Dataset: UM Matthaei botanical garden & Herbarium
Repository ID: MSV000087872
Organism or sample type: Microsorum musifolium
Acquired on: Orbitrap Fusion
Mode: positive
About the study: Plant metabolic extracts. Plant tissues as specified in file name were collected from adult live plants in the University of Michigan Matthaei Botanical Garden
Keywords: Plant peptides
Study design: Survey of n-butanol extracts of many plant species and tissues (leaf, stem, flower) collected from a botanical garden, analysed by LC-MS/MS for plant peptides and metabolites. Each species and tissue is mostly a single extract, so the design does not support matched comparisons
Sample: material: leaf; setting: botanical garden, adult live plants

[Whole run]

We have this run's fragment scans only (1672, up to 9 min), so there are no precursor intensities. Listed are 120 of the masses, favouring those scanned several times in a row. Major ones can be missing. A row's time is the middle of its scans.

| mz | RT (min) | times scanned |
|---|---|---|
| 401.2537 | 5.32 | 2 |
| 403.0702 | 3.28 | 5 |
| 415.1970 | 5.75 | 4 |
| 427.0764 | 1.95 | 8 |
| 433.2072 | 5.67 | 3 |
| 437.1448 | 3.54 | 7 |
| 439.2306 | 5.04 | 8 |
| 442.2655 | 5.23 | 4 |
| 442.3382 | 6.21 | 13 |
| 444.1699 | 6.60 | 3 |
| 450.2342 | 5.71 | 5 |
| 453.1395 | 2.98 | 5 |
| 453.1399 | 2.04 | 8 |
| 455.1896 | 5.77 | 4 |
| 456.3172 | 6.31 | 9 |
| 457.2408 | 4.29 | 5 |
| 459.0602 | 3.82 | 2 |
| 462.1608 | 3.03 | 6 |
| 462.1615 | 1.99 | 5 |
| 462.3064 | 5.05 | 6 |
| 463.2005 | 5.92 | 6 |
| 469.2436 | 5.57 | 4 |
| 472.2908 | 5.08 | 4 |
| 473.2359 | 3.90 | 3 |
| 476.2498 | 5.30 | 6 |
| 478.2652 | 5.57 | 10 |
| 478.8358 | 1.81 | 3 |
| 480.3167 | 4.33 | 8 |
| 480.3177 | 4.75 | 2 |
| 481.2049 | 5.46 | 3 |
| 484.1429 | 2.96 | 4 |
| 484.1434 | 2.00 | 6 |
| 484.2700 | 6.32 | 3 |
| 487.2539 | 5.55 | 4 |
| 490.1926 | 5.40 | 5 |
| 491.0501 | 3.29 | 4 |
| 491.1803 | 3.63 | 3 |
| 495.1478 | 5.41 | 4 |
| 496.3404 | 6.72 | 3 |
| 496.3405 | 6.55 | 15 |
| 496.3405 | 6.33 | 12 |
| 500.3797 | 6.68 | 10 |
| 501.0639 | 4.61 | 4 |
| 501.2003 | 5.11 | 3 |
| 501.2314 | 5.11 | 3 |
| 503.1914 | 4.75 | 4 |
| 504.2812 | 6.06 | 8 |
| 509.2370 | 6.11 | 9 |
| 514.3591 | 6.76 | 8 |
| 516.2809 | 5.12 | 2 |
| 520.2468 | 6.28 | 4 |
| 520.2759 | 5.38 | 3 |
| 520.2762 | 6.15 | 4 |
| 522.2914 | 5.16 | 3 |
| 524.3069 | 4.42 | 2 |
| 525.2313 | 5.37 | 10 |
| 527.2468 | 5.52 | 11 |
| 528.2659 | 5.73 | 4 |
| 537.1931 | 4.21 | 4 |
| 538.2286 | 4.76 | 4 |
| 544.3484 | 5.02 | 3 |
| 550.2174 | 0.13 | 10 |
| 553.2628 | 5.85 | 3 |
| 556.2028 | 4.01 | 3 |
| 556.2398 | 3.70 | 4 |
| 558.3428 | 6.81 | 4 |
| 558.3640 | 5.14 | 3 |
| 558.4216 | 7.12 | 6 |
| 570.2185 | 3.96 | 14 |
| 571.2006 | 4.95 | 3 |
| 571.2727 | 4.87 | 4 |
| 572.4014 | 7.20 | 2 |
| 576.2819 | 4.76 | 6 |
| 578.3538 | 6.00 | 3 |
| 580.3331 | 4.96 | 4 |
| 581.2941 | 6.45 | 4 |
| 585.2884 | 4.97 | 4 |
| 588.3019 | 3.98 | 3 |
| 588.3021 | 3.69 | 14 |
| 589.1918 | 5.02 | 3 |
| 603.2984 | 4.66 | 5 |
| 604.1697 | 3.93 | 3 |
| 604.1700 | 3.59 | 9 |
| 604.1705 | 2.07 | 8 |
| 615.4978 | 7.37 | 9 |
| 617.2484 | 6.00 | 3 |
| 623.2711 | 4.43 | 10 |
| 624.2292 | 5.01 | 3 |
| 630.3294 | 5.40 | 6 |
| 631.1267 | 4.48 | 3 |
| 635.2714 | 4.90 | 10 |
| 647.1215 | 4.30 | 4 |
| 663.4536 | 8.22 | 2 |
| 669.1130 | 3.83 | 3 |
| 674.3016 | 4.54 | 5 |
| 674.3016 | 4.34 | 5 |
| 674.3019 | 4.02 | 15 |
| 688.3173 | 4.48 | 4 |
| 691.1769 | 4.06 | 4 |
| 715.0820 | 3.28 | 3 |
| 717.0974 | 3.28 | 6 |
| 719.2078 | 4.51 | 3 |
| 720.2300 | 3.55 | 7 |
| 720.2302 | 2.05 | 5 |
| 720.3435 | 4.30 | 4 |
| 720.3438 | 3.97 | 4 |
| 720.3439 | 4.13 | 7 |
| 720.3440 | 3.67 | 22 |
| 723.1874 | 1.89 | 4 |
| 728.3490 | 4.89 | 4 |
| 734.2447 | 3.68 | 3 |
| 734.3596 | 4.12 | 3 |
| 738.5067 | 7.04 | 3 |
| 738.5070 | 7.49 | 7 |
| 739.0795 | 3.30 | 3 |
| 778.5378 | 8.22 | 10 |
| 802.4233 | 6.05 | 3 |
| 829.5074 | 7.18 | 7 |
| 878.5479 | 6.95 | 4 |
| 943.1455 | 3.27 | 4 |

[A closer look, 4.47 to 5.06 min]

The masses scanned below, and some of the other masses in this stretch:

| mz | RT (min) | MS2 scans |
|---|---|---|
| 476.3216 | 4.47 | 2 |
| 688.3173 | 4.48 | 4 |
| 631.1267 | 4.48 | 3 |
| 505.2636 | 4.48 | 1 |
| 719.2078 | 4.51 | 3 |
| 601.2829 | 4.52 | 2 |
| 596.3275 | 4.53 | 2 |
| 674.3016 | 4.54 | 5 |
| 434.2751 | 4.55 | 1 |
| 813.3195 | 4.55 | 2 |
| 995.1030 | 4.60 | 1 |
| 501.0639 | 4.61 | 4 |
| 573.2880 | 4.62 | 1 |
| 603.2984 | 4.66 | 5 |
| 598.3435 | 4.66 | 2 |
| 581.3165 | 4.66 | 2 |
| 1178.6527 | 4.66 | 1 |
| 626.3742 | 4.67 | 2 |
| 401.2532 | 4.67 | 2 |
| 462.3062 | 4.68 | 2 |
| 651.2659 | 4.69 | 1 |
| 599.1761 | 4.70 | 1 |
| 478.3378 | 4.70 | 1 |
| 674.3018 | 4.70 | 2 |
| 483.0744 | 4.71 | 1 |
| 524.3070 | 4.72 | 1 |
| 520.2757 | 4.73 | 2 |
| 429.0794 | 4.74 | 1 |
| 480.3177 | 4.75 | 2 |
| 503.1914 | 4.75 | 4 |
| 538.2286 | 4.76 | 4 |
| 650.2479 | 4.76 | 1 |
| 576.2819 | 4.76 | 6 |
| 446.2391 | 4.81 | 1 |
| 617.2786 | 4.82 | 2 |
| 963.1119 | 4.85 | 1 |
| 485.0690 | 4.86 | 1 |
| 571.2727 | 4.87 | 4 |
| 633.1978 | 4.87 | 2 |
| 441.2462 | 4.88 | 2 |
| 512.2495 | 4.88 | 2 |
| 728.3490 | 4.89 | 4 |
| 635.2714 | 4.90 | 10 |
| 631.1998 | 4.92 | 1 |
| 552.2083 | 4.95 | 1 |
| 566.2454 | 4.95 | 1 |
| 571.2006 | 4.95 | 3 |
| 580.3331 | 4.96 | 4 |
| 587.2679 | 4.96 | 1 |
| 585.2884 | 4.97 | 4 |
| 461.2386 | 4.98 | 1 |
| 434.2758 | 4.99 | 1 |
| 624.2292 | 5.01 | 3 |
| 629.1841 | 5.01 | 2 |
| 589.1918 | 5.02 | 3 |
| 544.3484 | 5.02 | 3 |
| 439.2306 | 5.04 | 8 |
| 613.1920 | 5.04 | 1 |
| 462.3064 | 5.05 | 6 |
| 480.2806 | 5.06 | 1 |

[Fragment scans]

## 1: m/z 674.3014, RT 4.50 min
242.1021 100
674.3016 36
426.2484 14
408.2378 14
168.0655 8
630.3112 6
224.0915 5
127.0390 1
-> Best ion formula, uncertain: C42H41N3NaO4+. Another ion of the same compound would help confirm this. Confidence 0.55.
Fragment ions: 674.3016 C42H41N3NaO4+ (precursor); 630.3112 C41H41N3NaO2+; 242.1021 C12H15N2NaO2+•; 224.0915 C11H14NO4+; 168.0655 C8H10NO3+

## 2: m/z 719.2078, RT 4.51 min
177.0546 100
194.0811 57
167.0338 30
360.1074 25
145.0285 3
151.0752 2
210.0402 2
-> Ranked ion formulas (unconfirmed): C36H35N2O14+ 0.14. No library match.

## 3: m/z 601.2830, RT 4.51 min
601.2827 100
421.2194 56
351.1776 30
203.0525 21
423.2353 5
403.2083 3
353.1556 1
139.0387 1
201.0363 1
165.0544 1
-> Ion C27H46NaO13+, likely [M+Na]+ of C27H46O13; structure open. Confidence 0.97.
Fragment ions: 601.2827 C27H46NaO13+ (precursor); 423.2353 C21H36NaO7+; 421.2194 C21H34NaO7+; 403.2083 C21H32NaO6+; 351.1776 C17H28NaO6+; 203.0525 C6H12NaO6+
Candidates for C27H46O13 [M+Na]+, with the chance of each: C=CC(C)(CC=CC1(C)CCC(C(C)(C)OC2OC(CO)C(O)C(O)C2O)O1)OC1OC(CO)C(O)C(O)C1O (in silico) (11%); CC(=CCOC1OC(CO)C(O)C(O)C1O)CCC=C(C)C(O)CC=C(C)COC1OC(CO)C(O)C(O)C1O (in silico) (5%); not listed (84%)

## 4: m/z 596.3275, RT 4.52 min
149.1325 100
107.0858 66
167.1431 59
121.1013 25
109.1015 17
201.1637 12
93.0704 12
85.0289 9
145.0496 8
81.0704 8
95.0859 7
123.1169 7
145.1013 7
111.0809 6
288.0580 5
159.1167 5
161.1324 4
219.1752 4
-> Comes out with scan 3, and the two masses fit one molecule, C27H46O13, as [M+Na]+ there and [M+NH4]+ here. That would make the ion C27H50NO13+.
Fragment ions: 201.1637 C15H21+; 167.1431 C11H19O+; 161.1324 C12H17+; 159.1167 C12H15+; 149.1325 C11H17+; 145.1013 C11H13+; 145.0496 C6H9O4+; 123.1169 C9H15+; 121.1013 C9H13+; 111.0809 C7H11O+; 109.1015 C8H13+; 107.0858 C8H11+; 95.0859 C7H11+; 93.0704 C7H9+; 85.0289 C4H5O2+; 81.0704 C6H9+

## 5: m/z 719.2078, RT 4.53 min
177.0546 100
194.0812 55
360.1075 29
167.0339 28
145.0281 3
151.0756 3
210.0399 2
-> Ranked ion formulas (unconfirmed): C36H35N2O14+ 0.14. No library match.

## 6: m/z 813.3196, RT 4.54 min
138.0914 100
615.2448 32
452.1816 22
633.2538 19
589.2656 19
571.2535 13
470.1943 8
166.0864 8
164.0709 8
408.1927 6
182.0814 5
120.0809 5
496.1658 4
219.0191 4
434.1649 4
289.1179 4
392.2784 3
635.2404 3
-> Neutral losses: C6H12O6 to 633.2538. Low-mass fragments fit 138.0914 C8H12NO+. Formula: undetermined. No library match.

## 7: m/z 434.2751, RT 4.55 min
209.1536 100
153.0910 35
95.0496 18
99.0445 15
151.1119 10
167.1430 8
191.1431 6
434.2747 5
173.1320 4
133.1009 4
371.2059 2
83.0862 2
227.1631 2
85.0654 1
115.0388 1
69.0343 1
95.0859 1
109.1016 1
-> Ion C21H40NO8+, likely [M+NH4]+ of C21H36O8; structure open. Confidence 0.75.
Fragment ions: 434.2747 C21H40NO8+ (precursor); 209.1536 C13H21O2+; 191.1431 C13H19O+; 173.1320 C13H17+; 167.1430 C11H19O+; 153.0910 C9H13O2+; 151.1119 C10H15O+; 133.1009 C10H13+; 99.0445 C5H7O2+; 95.0496 C6H7O+

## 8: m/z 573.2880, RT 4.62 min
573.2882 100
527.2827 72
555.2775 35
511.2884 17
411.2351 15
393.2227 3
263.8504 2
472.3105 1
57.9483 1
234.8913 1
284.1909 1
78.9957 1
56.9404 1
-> Best ion formula, uncertain: C26H46NaO12+. Confidence 0.64.
Fragment ions: 573.2882 C26H46NaO12+ (precursor); 555.2775 C26H44NaO11+; 527.2827 C25H44NaO10+; 511.2884 C25H44NaO9+; 411.2351 C20H36NaO7+

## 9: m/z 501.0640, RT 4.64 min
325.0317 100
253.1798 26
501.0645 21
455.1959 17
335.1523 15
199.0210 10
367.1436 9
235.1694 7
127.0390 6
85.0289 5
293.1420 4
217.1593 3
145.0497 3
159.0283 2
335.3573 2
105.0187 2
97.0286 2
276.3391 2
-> Best ion formula, uncertain: C21H18NaO13+. This scan alone may not settle the call. Confidence 0.85.
Fragment ions: 501.0645 C21H18NaO13+ (precursor); 325.0317 C15H10NaO7+; 199.0210 C6H8NaO6+; 127.0390 C6H7O3+; 85.0289 C4H5O2+
Candidates for C21H18O13 [M+Na]+, with the chance of each: O=C(O)C1OC(Oc2c(O)cc(O)c3c(=O)c(O)c(-c4ccc(O)cc4)oc23)C(O)C(O)C1O (8%); O=C(O)C1OC(Oc2cc(O)cc3oc(-c4ccc(O)c(O)c4)c(O)c(=O)c23)C(O)C(O)C1O (3%); not listed (89%)

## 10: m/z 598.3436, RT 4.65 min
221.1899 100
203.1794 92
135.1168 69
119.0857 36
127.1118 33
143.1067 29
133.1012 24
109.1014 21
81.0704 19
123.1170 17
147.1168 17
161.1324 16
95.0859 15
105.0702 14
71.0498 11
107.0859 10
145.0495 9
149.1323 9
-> Ion C27H52NO13+, likely [M+NH4]+ of C27H48O13; structure open. Confidence 0.99.
Fragment ions: 221.1899 C15H25O+; 203.1794 C15H23+; 161.1324 C12H17+; 149.1323 C11H17+; 147.1168 C11H15+; 145.0495 C6H9O4+; 143.1067 C8H15O2+; 135.1168 C10H15+; 133.1012 C10H13+; 127.1118 C8H15O+; 123.1170 C9H15+; 119.0857 C9H11+; 109.1014 C8H13+; 107.0859 C8H11+; 105.0702 C8H9+; 95.0859 C7H11+; 81.0704 C6H9+; 71.0498 C4H7O+

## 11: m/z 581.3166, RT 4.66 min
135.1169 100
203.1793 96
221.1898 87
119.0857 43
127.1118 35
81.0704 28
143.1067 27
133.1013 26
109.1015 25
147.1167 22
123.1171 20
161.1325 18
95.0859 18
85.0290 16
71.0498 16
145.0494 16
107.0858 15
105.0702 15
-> Appears at about the same time as scan 10, and together they fit one molecule, C27H48O13, as [M+NH4]+ there and [M+H]+ here. The ion is then C27H49O13+.
Fragment ions: 221.1898 C15H25O+; 203.1793 C15H23+; 161.1325 C12H17+; 147.1167 C11H15+; 145.0494 C6H9O4+; 143.1067 C8H15O2+; 135.1169 C10H15+; 133.1013 C10H13+; 127.1118 C8H15O+; 123.1171 C9H15+; 119.0857 C9H11+; 109.1015 C8H13+; 107.0858 C8H11+; 105.0702 C8H9+; 95.0859 C7H11+; 85.0290 C4H5O2+; 81.0704 C6H9+; 71.0498 C4H7O+

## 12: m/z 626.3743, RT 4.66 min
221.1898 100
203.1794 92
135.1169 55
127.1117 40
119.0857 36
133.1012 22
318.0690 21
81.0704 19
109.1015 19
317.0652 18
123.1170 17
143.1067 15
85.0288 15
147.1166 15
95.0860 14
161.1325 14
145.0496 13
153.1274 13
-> The ion is C29H56NO13+. This scan alone may not settle the call. Confidence 0.91.
Fragment ions: 317.0652 C16H13O7+; 221.1898 C15H25O+; 203.1794 C15H23+; 161.1325 C12H17+; 153.1274 C10H17O+; 147.1166 C11H15+; 145.0496 C6H9O4+; 143.1067 C8H15O2+; 135.1169 C10H15+; 133.1012 C10H13+; 127.1117 C8H15O+; 123.1170 C9H15+; 119.0857 C9H11+; 109.1015 C8H13+; 95.0860 C7H11+; 85.0288 C4H5O2+; 81.0704 C6H9+

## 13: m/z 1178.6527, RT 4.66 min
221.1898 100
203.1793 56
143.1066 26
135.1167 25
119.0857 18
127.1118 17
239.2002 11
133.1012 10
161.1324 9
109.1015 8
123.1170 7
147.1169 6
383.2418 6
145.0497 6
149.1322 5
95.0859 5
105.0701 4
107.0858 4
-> Comes out with scan 10, and together they fit one molecule, C27H48O13, as [M+NH4]+ there and [2M+NH4]+ here. The ion is then C54H100NO26+.
Fragment ions: 383.2418 C21H35O6+; 239.2002 C15H27O2+; 221.1898 C15H25O+; 203.1793 C15H23+; 161.1324 C12H17+; 149.1322 C11H17+; 147.1169 C11H15+; 145.0497 C6H9O4+; 143.1066 C8H15O2+; 135.1167 C10H15+; 133.1012 C10H13+; 127.1118 C8H15O+; 123.1170 C9H15+; 119.0857 C9H11+; 109.1015 C8H13+; 105.0701 C8H9+; 95.0859 C7H11+

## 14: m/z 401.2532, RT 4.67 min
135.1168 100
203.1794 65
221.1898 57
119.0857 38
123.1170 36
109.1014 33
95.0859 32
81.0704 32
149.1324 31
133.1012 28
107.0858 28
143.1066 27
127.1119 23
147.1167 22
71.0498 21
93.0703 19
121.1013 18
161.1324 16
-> Ion C21H37O7+, likely [M+H]+ of C21H36O7; structure open. Confidence 0.74.
Fragment ions: 221.1898 C15H25O+; 203.1794 C15H23+; 161.1324 C12H17+; 149.1324 C11H17+; 147.1167 C11H15+; 143.1066 C8H15O2+; 135.1168 C10H15+; 133.1012 C10H13+; 127.1119 C8H15O+; 123.1170 C9H15+; 121.1013 C9H13+; 119.0857 C9H11+; 109.1014 C8H13+; 107.0858 C8H11+; 95.0859 C7H11+; 93.0703 C7H9+; 81.0704 C6H9+; 71.0498 C4H7O+

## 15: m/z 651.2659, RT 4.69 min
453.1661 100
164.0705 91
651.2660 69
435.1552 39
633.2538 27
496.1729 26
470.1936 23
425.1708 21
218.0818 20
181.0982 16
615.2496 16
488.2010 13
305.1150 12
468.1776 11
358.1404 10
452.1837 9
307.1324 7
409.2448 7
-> Ion C33H39N4O10+, likely [M+H]+ of C33H38N4O10; structure open. Confidence 0.72.
Fragment ions: 651.2660 C33H39N4O10+ (precursor); 633.2538 C33H37N4O9+; 496.1729 C25H26N3O8+; 488.2010 C24H30N3O8+; 470.1936 C24H28N3O7+; 468.1776 C24H26N3O7+; 453.1661 C24H25N2O7+; 435.1552 C24H23N2O6+; 425.1708 C23H25N2O6+; 358.1404 C18H20N3O5+; 307.1324 C20H19O3+; 305.1150 C18H15N3O2+•; 218.0818 C12H12NO3+; 181.0982 C9H13N2O2+; 164.0705 C9H10NO2+

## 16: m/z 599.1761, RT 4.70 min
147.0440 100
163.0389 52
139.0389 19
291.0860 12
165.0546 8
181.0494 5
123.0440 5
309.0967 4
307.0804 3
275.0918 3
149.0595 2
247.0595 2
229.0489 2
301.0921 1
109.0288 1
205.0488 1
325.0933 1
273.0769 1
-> Best ion formula, uncertain: C30H31O13+. Confidence 0.80.
Fragment ions: 291.0860 C15H15O6+; 181.0494 C9H9O4+; 165.0546 C9H9O3+; 163.0389 C9H7O3+; 147.0440 C9H7O2+; 139.0389 C7H7O3+; 123.0440 C7H7O2+

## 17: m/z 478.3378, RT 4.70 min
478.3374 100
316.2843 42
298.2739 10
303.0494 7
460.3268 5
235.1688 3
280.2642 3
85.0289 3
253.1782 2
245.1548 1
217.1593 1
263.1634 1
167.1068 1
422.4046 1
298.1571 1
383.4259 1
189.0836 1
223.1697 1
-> Ion C24H48NO8+, likely [M+H]+ of C24H47NO8; structure open. Confidence 0.95.
Fragment ions: 478.3374 C24H48NO8+ (precursor); 460.3268 C24H46NO7+; 316.2843 C18H38NO3+; 298.2739 C18H36NO2+; 280.2642 C18H34NO+; 235.1688 C15H23O2+; 85.0289 C4H5O2+

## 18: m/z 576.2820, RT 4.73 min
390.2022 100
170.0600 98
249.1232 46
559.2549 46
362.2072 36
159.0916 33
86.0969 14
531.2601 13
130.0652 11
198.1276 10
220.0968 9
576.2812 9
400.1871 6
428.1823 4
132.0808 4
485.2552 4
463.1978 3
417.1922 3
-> Ion C31H38N5O6+, likely [M+H]+ of C31H37N5O6; structure open. Confidence 0.98.
Fragment ions: 576.2812 C31H38N5O6+ (precursor); 559.2549 C31H35N4O6+; 531.2601 C30H35N4O5+; 428.1823 C22H26N3O6+; 400.1871 C21H26N3O5+; 390.2022 C20H28N3O5+; 362.2072 C19H28N3O4+; 249.1232 C13H17N2O3+; 220.0968 C12H14NO3+; 198.1276 C14H16N+; 170.0600 C11H8NO+; 159.0916 C10H11N2+; 130.0652 C9H8N+; 86.0969 C5H12N+

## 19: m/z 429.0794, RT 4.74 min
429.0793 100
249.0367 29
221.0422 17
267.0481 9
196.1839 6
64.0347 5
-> Best ion formula, uncertain: C19H18NaO10+. Confidence 0.62.
Fragment ions: 429.0793 C19H18NaO10+ (precursor); 267.0481 C10H12NaO7+; 249.0367 C10H10NaO6+; 221.0422 C9H10NaO5+

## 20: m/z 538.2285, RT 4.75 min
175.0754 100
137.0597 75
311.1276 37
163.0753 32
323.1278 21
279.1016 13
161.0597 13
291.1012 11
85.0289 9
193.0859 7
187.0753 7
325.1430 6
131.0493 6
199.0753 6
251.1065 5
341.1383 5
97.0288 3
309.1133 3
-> [M+NH4]+ of C26H32O11; a weak lead is COc1cc(C2Oc3c(OC)cc(C=CCO)cc3C2COC2OC(CO)C(O)C(O)C2O)ccc1O or something close to it. Confidence 0.52. Likely class: 2-arylbenzofuran flavonoids.
Fragment ions: 341.1383 C20H21O5+; 325.1430 C20H21O4+; 311.1276 C19H19O4+; 291.1012 C19H15O3+; 279.1016 C18H15O3+; 251.1065 C17H15O2+; 199.0753 C13H11O2+; 193.0859 C11H13O3+; 187.0753 C12H11O2+; 175.0754 C11H11O2+; 163.0753 C10H11O2+; 161.0597 C10H9O2+; 137.0597 C8H9O2+; 131.0493 C9H7O+; 85.0289 C4H5O2+

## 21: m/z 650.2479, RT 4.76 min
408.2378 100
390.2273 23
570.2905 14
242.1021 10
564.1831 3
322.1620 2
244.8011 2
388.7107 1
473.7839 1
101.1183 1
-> Neutral losses: SO3 to 570.2905. Ranked ion formulas (unconfirmed): C28H44NO14S+ 0.14. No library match.

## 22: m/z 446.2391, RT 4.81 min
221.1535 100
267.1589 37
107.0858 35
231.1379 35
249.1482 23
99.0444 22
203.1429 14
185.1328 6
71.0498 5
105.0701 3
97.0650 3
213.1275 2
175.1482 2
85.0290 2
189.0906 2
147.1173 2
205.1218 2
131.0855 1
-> Ion C21H36NO9+, likely [M+NH4]+ of C21H32O9; structure open. Confidence 0.96.
Fragment ions: 267.1589 C15H23O4+; 249.1482 C15H21O3+; 231.1379 C15H19O2+; 221.1535 C14H21O2+; 203.1429 C14H19O+; 185.1328 C14H17+; 107.0858 C8H11+; 99.0444 C5H7O2+; 71.0498 C4H7O+

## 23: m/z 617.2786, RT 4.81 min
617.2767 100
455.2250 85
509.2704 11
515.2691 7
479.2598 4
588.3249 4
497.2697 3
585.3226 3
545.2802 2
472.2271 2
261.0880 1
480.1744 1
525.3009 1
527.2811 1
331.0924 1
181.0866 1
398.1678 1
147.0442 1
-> Ion C27H46NaO14+, likely [M+Na]+ of C27H46O14; structure open. This scan alone may not settle the call. Confidence 0.89.
Fragment ions: 617.2767 C27H46NaO14+ (precursor); 515.2691 C22H43O13+; 509.2704 C25H42NaO9+; 455.2250 C21H36NaO9+

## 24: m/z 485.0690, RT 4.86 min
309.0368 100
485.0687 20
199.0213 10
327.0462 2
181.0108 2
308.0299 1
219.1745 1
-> [M+Na]+ of C21H18O12; a weak lead is Kaempferol 3-glucuronide, O=C(O)C1OC(Oc2c(-c3ccc(O)cc3)oc3cc(O)cc(O)c3c2=O)C(O)C(O)C1O or something close to it. Confidence 0.62. Likely class: Flavonoids.
Fragment ions: 485.0687 C21H18NaO12+ (precursor); 309.0368 C15H10NaO6+; 199.0213 C6H8NaO6+

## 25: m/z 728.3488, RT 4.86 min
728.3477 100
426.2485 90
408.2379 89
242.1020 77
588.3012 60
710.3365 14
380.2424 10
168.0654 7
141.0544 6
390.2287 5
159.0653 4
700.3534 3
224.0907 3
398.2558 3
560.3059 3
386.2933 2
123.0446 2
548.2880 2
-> Level 4: C35H54NO15+.
Fragment ions: 728.3477 C35H54NO15+ (precursor); 710.3365 C35H52NO14+; 588.3012 C28H46NO12+; 426.2485 C22H36NO7+; 408.2379 C22H34NO6+; 390.2287 C22H32NO5+; 380.2424 C21H34NO5+; 242.1020 C11H16NO5+; 168.0654 C8H10NO3+; 159.0653 C7H11O4+; 141.0544 C7H9O3+

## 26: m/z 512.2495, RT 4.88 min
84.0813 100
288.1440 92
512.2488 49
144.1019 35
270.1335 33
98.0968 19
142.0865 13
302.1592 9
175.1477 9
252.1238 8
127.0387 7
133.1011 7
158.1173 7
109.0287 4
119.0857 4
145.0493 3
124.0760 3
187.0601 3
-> Best ion formula, uncertain: C25H38NO10+. Confidence 0.64.
Fragment ions: 512.2488 C25H38NO10+ (precursor); 302.1592 C14H24NO6+; 288.1440 C13H22NO6+; 270.1335 C13H20NO5+; 252.1238 C13H18NO4+; 175.1477 C13H19+; 158.1173 C8H16NO2+; 144.1019 C7H14NO2+; 142.0865 C7H12NO2+; 133.1011 C10H13+; 127.0387 C6H7O3+; 98.0968 C6H12N+; 84.0813 C5H10N+

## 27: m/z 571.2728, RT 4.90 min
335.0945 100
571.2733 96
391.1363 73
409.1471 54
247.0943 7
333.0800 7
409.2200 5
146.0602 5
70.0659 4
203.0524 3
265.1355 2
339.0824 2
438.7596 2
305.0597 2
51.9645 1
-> Ion C26H44NaO12+, likely [M+Na]+ of C26H44O12; structure open. Confidence 0.99.
Fragment ions: 571.2733 C26H44NaO12+ (precursor); 409.2200 C20H34NaO7+; 409.1471 C18H26NaO9+; 335.0945 C11H20NaO10+; 333.0800 C11H18NaO10+; 247.0943 C12H16NaO4+

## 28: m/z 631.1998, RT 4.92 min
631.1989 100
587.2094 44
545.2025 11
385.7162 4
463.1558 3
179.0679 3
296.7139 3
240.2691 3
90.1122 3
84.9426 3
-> Best ion formula, uncertain: C29H36NaO14+. Confidence 0.74.
Fragment ions: 631.1989 C29H36NaO14+ (precursor); 587.2094 C28H36NaO12+; 545.2025 C28H33O11+; 463.1558 C21H28NaO10+; 179.0679 C8H12NaO3+

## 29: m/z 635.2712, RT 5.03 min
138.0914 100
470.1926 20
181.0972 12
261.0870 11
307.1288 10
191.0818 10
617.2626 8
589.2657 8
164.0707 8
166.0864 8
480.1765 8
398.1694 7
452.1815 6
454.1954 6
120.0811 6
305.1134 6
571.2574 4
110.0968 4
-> Ion C33H39N4O9+, likely [M+H]+ of C33H38N4O9; structure open. Confidence 0.92. Likely class: Tetrapyrroles and derivatives.
Fragment ions: 617.2626 C33H37N4O8+; 589.2657 C32H37N4O7+; 571.2574 C32H35N4O6+; 480.1765 C25H26N3O7+; 470.1926 C24H28N3O7+; 452.1815 C24H26N3O6+; 307.1288 C15H19N2O5+; 305.1134 C15H17N2O5+; 261.0870 C13H13N2O4+; 191.0818 C10H11N2O2+; 181.0972 C9H13N2O2+; 166.0864 C9H12NO2+; 164.0707 C9H10NO2+; 138.0914 C8H12NO+; 120.0811 C8H10N+; 110.0968 C7H12N+

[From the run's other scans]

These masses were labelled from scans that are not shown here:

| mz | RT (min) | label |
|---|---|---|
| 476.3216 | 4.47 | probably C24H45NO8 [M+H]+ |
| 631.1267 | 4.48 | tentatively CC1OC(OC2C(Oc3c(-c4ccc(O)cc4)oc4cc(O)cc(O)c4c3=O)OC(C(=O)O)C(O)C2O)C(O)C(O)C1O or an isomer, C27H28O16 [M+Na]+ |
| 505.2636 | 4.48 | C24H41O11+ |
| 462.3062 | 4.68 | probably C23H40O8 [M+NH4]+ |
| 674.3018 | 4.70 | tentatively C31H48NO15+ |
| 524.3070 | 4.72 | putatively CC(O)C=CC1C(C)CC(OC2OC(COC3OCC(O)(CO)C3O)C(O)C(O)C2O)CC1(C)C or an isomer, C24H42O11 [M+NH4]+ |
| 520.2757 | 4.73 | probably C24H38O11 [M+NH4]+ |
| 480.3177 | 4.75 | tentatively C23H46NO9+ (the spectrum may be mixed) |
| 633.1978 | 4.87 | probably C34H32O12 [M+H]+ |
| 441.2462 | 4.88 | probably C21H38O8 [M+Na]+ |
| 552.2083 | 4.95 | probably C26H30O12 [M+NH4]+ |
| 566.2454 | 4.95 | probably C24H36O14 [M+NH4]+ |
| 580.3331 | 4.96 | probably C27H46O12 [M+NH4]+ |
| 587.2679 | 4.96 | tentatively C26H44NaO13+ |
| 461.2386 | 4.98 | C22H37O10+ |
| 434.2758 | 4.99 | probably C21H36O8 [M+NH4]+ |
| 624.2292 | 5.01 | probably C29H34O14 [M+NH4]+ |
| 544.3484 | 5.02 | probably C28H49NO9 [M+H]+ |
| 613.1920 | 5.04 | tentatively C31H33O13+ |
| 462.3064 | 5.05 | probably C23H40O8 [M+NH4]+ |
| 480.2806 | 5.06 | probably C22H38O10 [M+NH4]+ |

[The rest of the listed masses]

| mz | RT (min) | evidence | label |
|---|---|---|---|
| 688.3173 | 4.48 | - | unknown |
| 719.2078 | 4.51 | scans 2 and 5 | unknown |
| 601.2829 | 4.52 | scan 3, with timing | probably [M+Na]+ of the molecule that gives 596.3275 (C27H46O13) |
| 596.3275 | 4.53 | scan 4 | probably C27H46O13 [M+NH4]+ |
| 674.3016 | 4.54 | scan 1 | tentatively C42H41N3NaO4+ |
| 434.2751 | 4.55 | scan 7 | probably C21H36O8 [M+NH4]+ |
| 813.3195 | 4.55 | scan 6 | unknown |
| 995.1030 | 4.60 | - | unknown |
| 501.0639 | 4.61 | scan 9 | tentatively C21H18NaO13+ |
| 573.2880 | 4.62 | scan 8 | tentatively C26H46NaO12+ |
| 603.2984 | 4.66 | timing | probably [M+Na]+ of the molecule that gives 581.3165 (C27H48O13) |
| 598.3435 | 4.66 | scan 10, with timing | probably [M+NH4]+ of the molecule that gives 581.3165 (C27H48O13) |
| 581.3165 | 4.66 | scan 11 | probably C27H48O13 [M+H]+ |
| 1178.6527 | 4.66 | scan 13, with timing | probably [2M+NH4]+ of the molecule that gives 581.3165 (C27H48O13) |
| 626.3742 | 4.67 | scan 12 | probably C29H56NO13+ |
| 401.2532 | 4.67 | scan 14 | probably C21H36O7 [M+H]+ |
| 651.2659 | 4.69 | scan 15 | probably C33H38N4O10 [M+H]+ |
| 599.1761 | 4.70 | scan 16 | tentatively C30H31O13+ |
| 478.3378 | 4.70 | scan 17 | probably C24H47NO8 [M+H]+ |
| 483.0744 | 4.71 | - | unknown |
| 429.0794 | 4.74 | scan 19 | tentatively C19H18NaO10+ |
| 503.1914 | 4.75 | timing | probably [M+H-H2O]+ of the molecule that gives 538.2286 (C26H32O11) |
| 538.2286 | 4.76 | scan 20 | tentatively COc1cc(C2Oc3c(OC)cc(C=CCO)cc3C2COC2OC(CO)C(O)C(O)C2O)ccc1O or an isomer, C26H32O11 [M+NH4]+ |
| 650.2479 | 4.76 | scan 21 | unknown |
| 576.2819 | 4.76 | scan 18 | probably C31H37N5O6 [M+H]+ |
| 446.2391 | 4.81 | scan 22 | probably C21H32O9 [M+NH4]+ |
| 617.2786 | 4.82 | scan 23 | probably C27H46O14 [M+Na]+ |
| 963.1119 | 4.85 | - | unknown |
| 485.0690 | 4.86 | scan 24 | tentatively Kaempferol 3-glucuronide or an isomer, C21H18O12 [M+Na]+ |
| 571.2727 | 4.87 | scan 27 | probably C26H44O12 [M+Na]+ |
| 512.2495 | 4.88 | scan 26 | tentatively C25H38NO10+ |
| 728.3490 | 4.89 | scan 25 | C35H54NO15+ |
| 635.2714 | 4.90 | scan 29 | probably C33H38N4O9 [M+H]+ |
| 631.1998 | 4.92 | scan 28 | tentatively C29H36NaO14+ |
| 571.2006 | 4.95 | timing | probably [M+Na]+ of the molecule that gives 566.2454 (C24H36O14) |
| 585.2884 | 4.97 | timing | probably [M+Na]+ of the molecule that gives 580.3331 (C27H46O12) |
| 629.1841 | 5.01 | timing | probably [M+Na]+ of the molecule that gives 624.2292 (C29H34O14) |
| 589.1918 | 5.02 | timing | probably [M+H-H2O]+ of the molecule that gives 624.2292 (C29H34O14) |
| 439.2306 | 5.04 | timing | probably [M+Na]+ of the molecule that gives 434.2758 (C21H36O8) |

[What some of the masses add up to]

- At 4.53 min, 2 masses probably come from one molecule, C27H46O13: 596.3275 [M+NH4]+ and 601.2829 [M+Na]+.
- At 4.66 min, 4 masses probably come from one molecule, C27H48O13: 581.3165 [M+H]+, 603.2984 [M+Na]+, 598.3435 [M+NH4]+ and 1178.6527 [2M+NH4]+.
- At 4.76 min, 2 masses probably come from one molecule, tentatively COc1cc(C2Oc3c(OC)cc(C=CCO)cc3C2COC2OC(CO)C(O)C(O)C2O)ccc1O or an isomer (C26H32O11): 538.2286 [M+NH4]+ and 503.1914 [M+H-H2O]+.
- At 4.95 min, 2 masses probably come from one molecule, C24H36O14: 566.2454 [M+NH4]+ and 571.2006 [M+Na]+.
- At 4.96 min, 2 masses probably come from one molecule, C27H46O12: 580.3331 [M+NH4]+ and 585.2884 [M+Na]+.
- At 4.99 min, 2 masses probably come from one molecule, C21H36O8: 434.2758 [M+NH4]+ and 439.2306 [M+Na]+.
- At 5.01 min, 3 masses probably come from one molecule, C29H34O14: 624.2292 [M+NH4]+, 629.1841 [M+Na]+ and 589.1918 [M+H-H2O]+.